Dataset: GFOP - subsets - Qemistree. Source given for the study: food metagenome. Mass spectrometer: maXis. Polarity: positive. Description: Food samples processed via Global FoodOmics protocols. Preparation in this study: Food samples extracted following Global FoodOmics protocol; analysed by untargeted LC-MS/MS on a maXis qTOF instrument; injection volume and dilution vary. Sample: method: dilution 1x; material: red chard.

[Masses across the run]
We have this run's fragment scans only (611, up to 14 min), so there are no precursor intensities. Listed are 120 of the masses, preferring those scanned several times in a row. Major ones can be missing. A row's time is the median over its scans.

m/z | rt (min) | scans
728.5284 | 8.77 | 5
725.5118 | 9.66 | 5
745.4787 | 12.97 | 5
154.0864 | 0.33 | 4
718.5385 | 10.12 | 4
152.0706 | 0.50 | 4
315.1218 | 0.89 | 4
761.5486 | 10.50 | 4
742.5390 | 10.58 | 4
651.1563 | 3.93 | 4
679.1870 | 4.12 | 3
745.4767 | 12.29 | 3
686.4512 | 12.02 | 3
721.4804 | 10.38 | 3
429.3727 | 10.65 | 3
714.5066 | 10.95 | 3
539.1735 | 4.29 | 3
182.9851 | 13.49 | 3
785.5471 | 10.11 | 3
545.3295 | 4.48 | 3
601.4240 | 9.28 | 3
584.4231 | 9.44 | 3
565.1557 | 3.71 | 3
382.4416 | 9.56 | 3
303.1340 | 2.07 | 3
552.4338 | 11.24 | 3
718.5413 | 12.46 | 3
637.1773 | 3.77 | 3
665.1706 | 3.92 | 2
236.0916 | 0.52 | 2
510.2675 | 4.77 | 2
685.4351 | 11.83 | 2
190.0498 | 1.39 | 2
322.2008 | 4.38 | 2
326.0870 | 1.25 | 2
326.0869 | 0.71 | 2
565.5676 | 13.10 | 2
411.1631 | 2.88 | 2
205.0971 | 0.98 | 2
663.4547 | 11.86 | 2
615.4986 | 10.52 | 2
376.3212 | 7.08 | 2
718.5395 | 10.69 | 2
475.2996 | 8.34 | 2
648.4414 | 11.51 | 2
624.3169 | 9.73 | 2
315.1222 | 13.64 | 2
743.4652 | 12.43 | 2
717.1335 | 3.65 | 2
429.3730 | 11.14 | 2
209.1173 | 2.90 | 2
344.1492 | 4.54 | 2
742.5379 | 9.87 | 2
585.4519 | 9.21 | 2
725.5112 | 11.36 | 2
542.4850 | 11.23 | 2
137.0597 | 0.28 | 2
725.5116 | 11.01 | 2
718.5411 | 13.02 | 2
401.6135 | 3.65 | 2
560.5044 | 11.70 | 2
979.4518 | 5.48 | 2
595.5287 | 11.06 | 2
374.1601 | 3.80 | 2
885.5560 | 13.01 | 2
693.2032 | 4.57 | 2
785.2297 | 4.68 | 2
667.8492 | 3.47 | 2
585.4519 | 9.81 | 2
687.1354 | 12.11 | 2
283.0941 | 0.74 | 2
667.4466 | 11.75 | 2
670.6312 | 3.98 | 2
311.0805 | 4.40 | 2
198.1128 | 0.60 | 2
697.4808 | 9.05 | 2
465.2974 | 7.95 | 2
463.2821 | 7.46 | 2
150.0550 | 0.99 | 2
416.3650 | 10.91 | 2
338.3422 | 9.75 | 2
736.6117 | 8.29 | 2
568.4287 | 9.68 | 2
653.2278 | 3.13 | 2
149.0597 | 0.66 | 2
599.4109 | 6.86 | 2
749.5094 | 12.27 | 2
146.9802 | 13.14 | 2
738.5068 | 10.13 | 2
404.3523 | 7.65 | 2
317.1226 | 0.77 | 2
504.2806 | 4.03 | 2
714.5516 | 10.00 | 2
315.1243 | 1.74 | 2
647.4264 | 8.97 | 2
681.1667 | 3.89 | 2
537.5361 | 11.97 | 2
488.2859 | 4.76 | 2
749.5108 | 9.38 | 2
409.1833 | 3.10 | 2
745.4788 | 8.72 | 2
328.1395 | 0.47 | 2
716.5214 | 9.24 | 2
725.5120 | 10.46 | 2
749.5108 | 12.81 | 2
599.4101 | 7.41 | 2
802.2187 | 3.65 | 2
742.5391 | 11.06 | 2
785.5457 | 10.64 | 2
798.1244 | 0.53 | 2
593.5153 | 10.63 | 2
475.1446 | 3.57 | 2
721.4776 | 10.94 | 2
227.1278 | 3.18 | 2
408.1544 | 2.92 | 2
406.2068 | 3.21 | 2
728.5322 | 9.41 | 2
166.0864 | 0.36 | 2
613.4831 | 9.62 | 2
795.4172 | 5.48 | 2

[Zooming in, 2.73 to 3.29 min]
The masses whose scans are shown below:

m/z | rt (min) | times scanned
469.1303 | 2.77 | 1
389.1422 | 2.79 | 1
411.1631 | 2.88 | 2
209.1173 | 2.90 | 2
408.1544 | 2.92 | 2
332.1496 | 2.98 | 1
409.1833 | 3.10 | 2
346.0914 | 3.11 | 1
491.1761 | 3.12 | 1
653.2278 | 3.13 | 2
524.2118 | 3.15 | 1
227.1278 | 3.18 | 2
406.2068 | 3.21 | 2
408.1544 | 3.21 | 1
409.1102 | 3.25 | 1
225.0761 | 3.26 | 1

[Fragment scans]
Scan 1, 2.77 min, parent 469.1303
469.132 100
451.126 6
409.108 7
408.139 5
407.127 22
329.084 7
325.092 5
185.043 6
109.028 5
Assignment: Ion formula C19H26NaO12+; adduct and structure open.

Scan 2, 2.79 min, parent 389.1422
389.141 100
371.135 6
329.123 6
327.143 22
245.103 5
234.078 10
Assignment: Best ion formula, uncertain: C15H26NaO10+.

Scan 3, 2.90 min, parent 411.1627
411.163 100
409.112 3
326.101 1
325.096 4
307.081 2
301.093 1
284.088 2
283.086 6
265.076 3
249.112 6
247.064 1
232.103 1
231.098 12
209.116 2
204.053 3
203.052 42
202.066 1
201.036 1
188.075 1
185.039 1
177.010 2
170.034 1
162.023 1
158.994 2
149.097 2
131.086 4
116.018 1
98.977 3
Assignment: C18H28NaO9+; most likely C18H28O9 as [M+Na]+. No structure assigned. A better scan would help confirm this. (p = 0.81).
Peaks:
- 131.086 C10H11+
- 203.052 C6H12NaO6+
- 209.116 C12H17O3+
- 249.112 C14H17O4+
- 411.163 precursor

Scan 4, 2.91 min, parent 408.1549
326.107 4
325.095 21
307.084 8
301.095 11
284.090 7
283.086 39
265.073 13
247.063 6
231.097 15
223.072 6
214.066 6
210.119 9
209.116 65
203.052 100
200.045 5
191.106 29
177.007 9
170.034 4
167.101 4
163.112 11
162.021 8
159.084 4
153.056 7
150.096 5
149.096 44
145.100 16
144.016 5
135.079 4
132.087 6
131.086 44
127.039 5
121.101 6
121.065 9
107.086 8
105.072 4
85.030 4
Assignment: Fragments with one fitting formula: 163.112 C11H15O+, 149.096 C10H13O+, 131.086 C10H11+, 121.101 C9H13+, 121.065 C8H9O+, 107.086 C8H11+. No confident formula. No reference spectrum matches.

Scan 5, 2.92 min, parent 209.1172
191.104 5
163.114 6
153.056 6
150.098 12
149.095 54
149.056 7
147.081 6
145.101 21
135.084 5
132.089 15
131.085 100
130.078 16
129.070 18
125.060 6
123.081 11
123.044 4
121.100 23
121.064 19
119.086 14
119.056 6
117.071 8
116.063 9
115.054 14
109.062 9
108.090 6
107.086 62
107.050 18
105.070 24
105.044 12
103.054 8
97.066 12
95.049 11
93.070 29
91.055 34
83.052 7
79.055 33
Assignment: Ion formula C12H17O3+; adduct and structure open. (p = 1.00).
Peaks:
- 79.055 C6H7+ loss of C6H10O3
- 91.055 C7H7+ loss of C5H10O3
- 93.070 C7H9+ loss of C5H8O3
- 95.049 C6H7O+ loss of C6H10O2
- 103.054 C8H7+ loss of C4H10O3
- 105.070 C8H9+ loss of C4H8O3
- 107.050 C7H7O+ loss of C5H10O2
- 107.086 C8H11+ loss of C4H6O3
- 115.054 C9H7+
- 119.086 C9H11+ loss of C3H6O3
- 121.064 C8H9O+ loss of C4H8O2
- 121.100 C9H13+ loss of C3H4O3
- 123.044 C7H7O2+ loss of C5H10O
- 123.081 C8H11O+ loss of C4H6O2
- 125.060 C7H9O2+ loss of C5H8O
- 129.070 C10H9+
- 130.078 C10H10+•
- 131.085 C10H11+ loss of C2H6O3
- 145.101 C11H13+ loss of CH2O2 + H2O
- 147.081 C10H11O+ loss of C2H6O2
- 149.095 C10H13O+ loss of C2H4O2

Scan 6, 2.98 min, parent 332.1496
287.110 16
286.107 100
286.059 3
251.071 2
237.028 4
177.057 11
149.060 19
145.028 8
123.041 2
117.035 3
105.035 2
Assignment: C18H22NO5+; most likely C18H21NO5 as [M+H]+. No structure assigned. (p = 0.80).
Peaks:
- 145.028 C9H5O2+ loss of C9H17NO3
- 149.060 C9H9O2+ loss of C9H13NO3
- 177.057 C13H7N+•
- 286.107 C16H16NO4+ loss of C2H6O

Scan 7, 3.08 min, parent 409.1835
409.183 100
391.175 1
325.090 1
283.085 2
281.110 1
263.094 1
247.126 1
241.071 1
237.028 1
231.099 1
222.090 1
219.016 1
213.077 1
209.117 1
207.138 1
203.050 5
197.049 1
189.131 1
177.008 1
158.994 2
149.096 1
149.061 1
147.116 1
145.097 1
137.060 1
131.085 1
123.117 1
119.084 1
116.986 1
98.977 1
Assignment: C19H30NaO8+; most likely C19H30O8 as [M+Na]+. No structure assigned.

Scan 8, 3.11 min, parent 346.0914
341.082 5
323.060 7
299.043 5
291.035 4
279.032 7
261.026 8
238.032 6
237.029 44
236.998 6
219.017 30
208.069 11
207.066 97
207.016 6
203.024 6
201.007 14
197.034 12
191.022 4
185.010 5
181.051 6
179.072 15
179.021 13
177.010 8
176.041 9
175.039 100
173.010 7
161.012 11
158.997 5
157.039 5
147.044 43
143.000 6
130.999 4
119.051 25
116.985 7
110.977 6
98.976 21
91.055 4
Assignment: No confident formula. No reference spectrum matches.

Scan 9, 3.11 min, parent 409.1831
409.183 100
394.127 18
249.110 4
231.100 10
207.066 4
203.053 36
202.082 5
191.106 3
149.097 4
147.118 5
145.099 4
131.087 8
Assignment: Best ion formula, uncertain: C19H30NaO8+. (p = 0.85).
Ranked candidates for C19H30O8 [M+Na]+:
- Citroside A, CC(=O)C=C=C1C(C)(C)CC(O)CC1(C)OC1OC(CO)C(O)C(O)C1O 0.06
- CC(=O)C=CC12OC1(C)CC(OC1OC(CO)C(O)C(O)C1O)CC2(C)C 0.05
- other 0.89
Peaks:
- 149.097 C10H13O+
- 191.106 C12H15O2+
- 203.053 C6H12NaO6+
- 207.066 C11H11O4+
- 231.100 C12H16NaO3+ loss of C7H14O5
- 249.110 C12H18NaO4+ loss of C7H12O4
- 409.183 precursor

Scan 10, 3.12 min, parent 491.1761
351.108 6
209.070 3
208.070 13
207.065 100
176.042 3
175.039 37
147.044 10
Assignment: C21H31O13+; most likely C21H30O13 as [M+H]+. No structure assigned. (p = 0.99).
Ranked candidates for C21H30O13 [M+H]+:
- COc1cc(C=CC(=O)OCC2OC(OCC(O)C(O)CO)C(O)C(O)C2O)cc(OC)c1O (in silico) 0.20
- other 0.80
Peaks:
- 147.044 C9H7O2+
- 175.039 C10H7O3+
- 207.065 C11H11O4+

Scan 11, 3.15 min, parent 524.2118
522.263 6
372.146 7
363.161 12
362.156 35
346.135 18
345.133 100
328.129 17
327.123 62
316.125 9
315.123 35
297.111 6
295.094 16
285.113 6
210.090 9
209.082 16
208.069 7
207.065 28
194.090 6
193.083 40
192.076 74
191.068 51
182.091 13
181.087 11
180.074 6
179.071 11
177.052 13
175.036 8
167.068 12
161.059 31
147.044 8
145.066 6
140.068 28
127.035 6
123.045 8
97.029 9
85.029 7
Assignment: Best ion formula, uncertain: C25H34NO11+. (p = 0.54).
Peaks:
- 85.029 C4H5O2+
- 97.029 C5H5O2+
- 123.045 C7H7O2+
- 147.044 C9H7O2+
- 161.059 C10H9O2+
- 179.071 C10H11O3+
- 181.087 C10H13O3+
- 207.065 C11H11O4+
- 285.113 C17H17O4+
- 315.123 C18H19O5+
- 327.123 C19H19O5+ loss of C6H15NO6
- 345.133 C19H21O6+ loss of C6H13NO5
- 362.156 C16H26O9+•

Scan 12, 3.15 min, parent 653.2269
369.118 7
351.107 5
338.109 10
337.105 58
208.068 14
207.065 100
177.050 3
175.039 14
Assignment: No confident formula. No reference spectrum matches.

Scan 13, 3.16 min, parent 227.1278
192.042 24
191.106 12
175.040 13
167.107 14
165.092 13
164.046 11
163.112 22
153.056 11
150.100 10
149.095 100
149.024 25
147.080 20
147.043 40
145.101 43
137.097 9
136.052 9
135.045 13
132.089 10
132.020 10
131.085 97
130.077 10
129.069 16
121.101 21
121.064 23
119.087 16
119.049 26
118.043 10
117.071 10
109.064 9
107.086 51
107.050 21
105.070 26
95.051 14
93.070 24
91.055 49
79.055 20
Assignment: Ion formula C12H19O4+; adduct and structure open. (p = 1.00). Class: Fatty Acyls.
Peaks:
- 93.070 C7H9+ loss of C5H10O4
- 105.070 C8H9+ loss of C4H10O4
- 107.050 C7H7O+ loss of C5H12O3
- 107.086 C8H11+ loss of C4H8O4
- 109.064 C7H9O+ loss of C5H10O3
- 119.049 C8H7O+
- 121.064 C8H9O+ loss of C4H10O3
- 121.101 C9H13+ loss of C3H6O4
- 129.069 C10H9+
- 130.077 C10H10+•
- 131.085 C10H11+
- 145.101 C11H13+
- 147.080 C10H11O+
- 163.112 C11H15O+ loss of CH2O2 + H2O
- 165.092 C10H13O2+ loss of C2H6O2
- 167.107 C10H15O2+ loss of C2H4O2
- 191.106 C12H15O2+ loss of 2 H2O

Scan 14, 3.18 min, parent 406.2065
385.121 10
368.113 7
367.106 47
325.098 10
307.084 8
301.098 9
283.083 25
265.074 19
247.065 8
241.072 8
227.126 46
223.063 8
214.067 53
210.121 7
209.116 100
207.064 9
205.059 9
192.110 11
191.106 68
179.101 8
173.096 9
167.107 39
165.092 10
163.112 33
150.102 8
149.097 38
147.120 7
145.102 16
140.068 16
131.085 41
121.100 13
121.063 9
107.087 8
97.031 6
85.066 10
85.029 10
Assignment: Best ion formula, uncertain: C18H32NO9+. Another ion of the same compound would help confirm this.

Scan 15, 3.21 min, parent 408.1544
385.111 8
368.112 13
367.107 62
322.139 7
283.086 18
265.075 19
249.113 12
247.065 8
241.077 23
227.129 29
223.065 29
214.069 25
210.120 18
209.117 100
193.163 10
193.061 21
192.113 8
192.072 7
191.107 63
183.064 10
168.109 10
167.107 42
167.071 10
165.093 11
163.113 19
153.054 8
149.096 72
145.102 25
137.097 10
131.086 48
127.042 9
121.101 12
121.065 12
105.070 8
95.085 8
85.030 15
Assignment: Fragments with one fitting formula: 167.107 C10H15O2+, 145.102 C11H13+, 137.097 C9H13O+, 131.086 C10H11+, 121.101 C9H13+, 121.065 C8H9O+, 105.070 C8H9+, 95.085 C7H11+. No confident formula. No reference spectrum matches.

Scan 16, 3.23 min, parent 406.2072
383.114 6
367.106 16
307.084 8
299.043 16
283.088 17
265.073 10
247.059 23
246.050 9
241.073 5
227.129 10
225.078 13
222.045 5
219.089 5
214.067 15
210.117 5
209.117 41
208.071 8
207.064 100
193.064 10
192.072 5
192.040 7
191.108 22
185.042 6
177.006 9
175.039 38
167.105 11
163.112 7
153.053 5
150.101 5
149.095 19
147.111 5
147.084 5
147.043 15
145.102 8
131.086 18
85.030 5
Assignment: Tentatively 12:4+3O fatty acyl hexoside, O=C(O)CC1CCC(=O)C1CC=CCCOC1OC(CO)C(O)C(O)C1O or a related isomer (C18H28O9, [M+NH4]+). A better scan would help confirm this. (p = 0.66).
Ranked candidates for C18H28O9 [M+NH4]+:
- 12:4+3O fatty acyl hexoside, O=C(O)CC1CCC(=O)C1CC=CCCOC1OC(CO)C(O)C(O)C1O 0.10
- CC=CC(CC1C(=O)CCC1CC(=O)O)OC1OC(CO)C(O)C(O)C1O 0.06
- beta-Glucopyranosyl-11-hydroxyjasmonic acid, CC(C=CCC1C(=O)CCC1CC(=O)O)OC1OC(CO)C(O)C(O)C1O 0.04
- O=C(O)CC1CCC(=O)C1CC=CCCOC1C(CO)OC(O)C(O)C1O 0.03
- other 0.77
Peaks:
- 131.086 C10H11+
- 145.102 C11H13+
- 149.095 C10H13O+
- 163.112 C11H15O+
- 175.039 C10H7O3+
- 191.108 C12H15O2+
- 207.064 C11H11O4+
- 209.117 C12H17O3+ loss of C6H15NO6
- 227.129 C12H19O4+ loss of C6H13NO5

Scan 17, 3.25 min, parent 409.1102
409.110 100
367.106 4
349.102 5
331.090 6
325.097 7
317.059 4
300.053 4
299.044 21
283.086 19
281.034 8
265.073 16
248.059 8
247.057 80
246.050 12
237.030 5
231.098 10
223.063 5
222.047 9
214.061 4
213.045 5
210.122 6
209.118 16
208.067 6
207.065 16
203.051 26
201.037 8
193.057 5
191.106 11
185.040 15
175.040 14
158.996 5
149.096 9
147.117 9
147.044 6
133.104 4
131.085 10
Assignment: C17H22NaO10+; most likely C17H22O10 as [M+Na]+. No structure assigned. (p = 0.75).
Peaks:
- 131.085 C10H11+
- 147.044 C9H7O2+
- 147.117 C11H15+
- 149.096 C10H13O+
- 191.106 C12H15O2+
- 201.037 C6H10NaO6+
- 207.065 C11H11O4+
- 209.118 C12H17O3+ loss of C5H5NaO7
- 231.098 C12H16NaO3+ loss of C5H6O7
- 246.050 C11H11NaO5+•
- 247.057 C11H12NaO5+ loss of C6H10O5
- 409.110 precursor

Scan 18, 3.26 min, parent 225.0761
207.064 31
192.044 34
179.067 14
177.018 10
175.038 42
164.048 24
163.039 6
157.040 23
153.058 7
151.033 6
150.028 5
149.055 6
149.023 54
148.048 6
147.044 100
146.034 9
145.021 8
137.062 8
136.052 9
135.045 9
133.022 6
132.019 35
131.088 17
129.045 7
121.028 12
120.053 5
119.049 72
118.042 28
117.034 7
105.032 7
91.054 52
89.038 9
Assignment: Tentative: Sinapic acid (C11H12O5, [M+H]+), C(=O)(O)C=Cc1cc(OC)c(O)c(OC)c1, or a close isomer. Class: Phenylpropanoids and polyketides / Cinnamic acids and derivatives.
Peaks:
- 89.038 C7H5+ loss of C4H8O5
- 91.054 C7H7+ loss of C4H6O5
- 117.034 C8H5O+ loss of C3H8O4
- 118.042 C8H6O+•
- 119.049 C8H7O+ loss of C3H6O4
- 121.028 C7H5O2+ loss of C4H8O3
- 135.045 C8H7O2+ loss of C3H6O3
- 147.044 C9H7O2+ loss of C2H6O3
- 149.023 C8H5O3+ loss of C3H8O2
- 163.039 C9H7O3+ loss of C2H6O2
- 164.048 C9H8O3+•
- 175.038 C10H7O3+
- 177.018 C9H5O4+
- 207.064 C11H11O4+ loss of H2O

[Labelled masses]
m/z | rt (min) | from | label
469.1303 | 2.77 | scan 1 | probably C19H26NaO12+
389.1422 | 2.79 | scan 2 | tentatively C15H26NaO10+
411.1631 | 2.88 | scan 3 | probably C18H28O9 [M+Na]+
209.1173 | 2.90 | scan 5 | C12H17O3+
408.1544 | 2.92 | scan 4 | not assigned
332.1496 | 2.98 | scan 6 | probably C18H21NO5 [M+H]+
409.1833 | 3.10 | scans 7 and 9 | probably C19H30O8 [M+Na]+
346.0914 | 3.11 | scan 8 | not assigned
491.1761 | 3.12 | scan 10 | probably C21H30O13 [M+H]+
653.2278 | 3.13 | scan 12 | not assigned
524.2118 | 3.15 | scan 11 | tentatively C25H34NO11+
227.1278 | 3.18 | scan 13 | C12H19O4+
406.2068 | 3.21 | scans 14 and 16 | tentatively 12:4+3O fatty acyl hexoside or an isomer, C18H28O9 [M+NH4]+
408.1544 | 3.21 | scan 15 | not assigned
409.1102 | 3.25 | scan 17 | probably C17H22O10 [M+Na]+
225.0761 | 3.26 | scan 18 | tentatively Sinapic acid or an isomer, C11H12O5 [M+H]+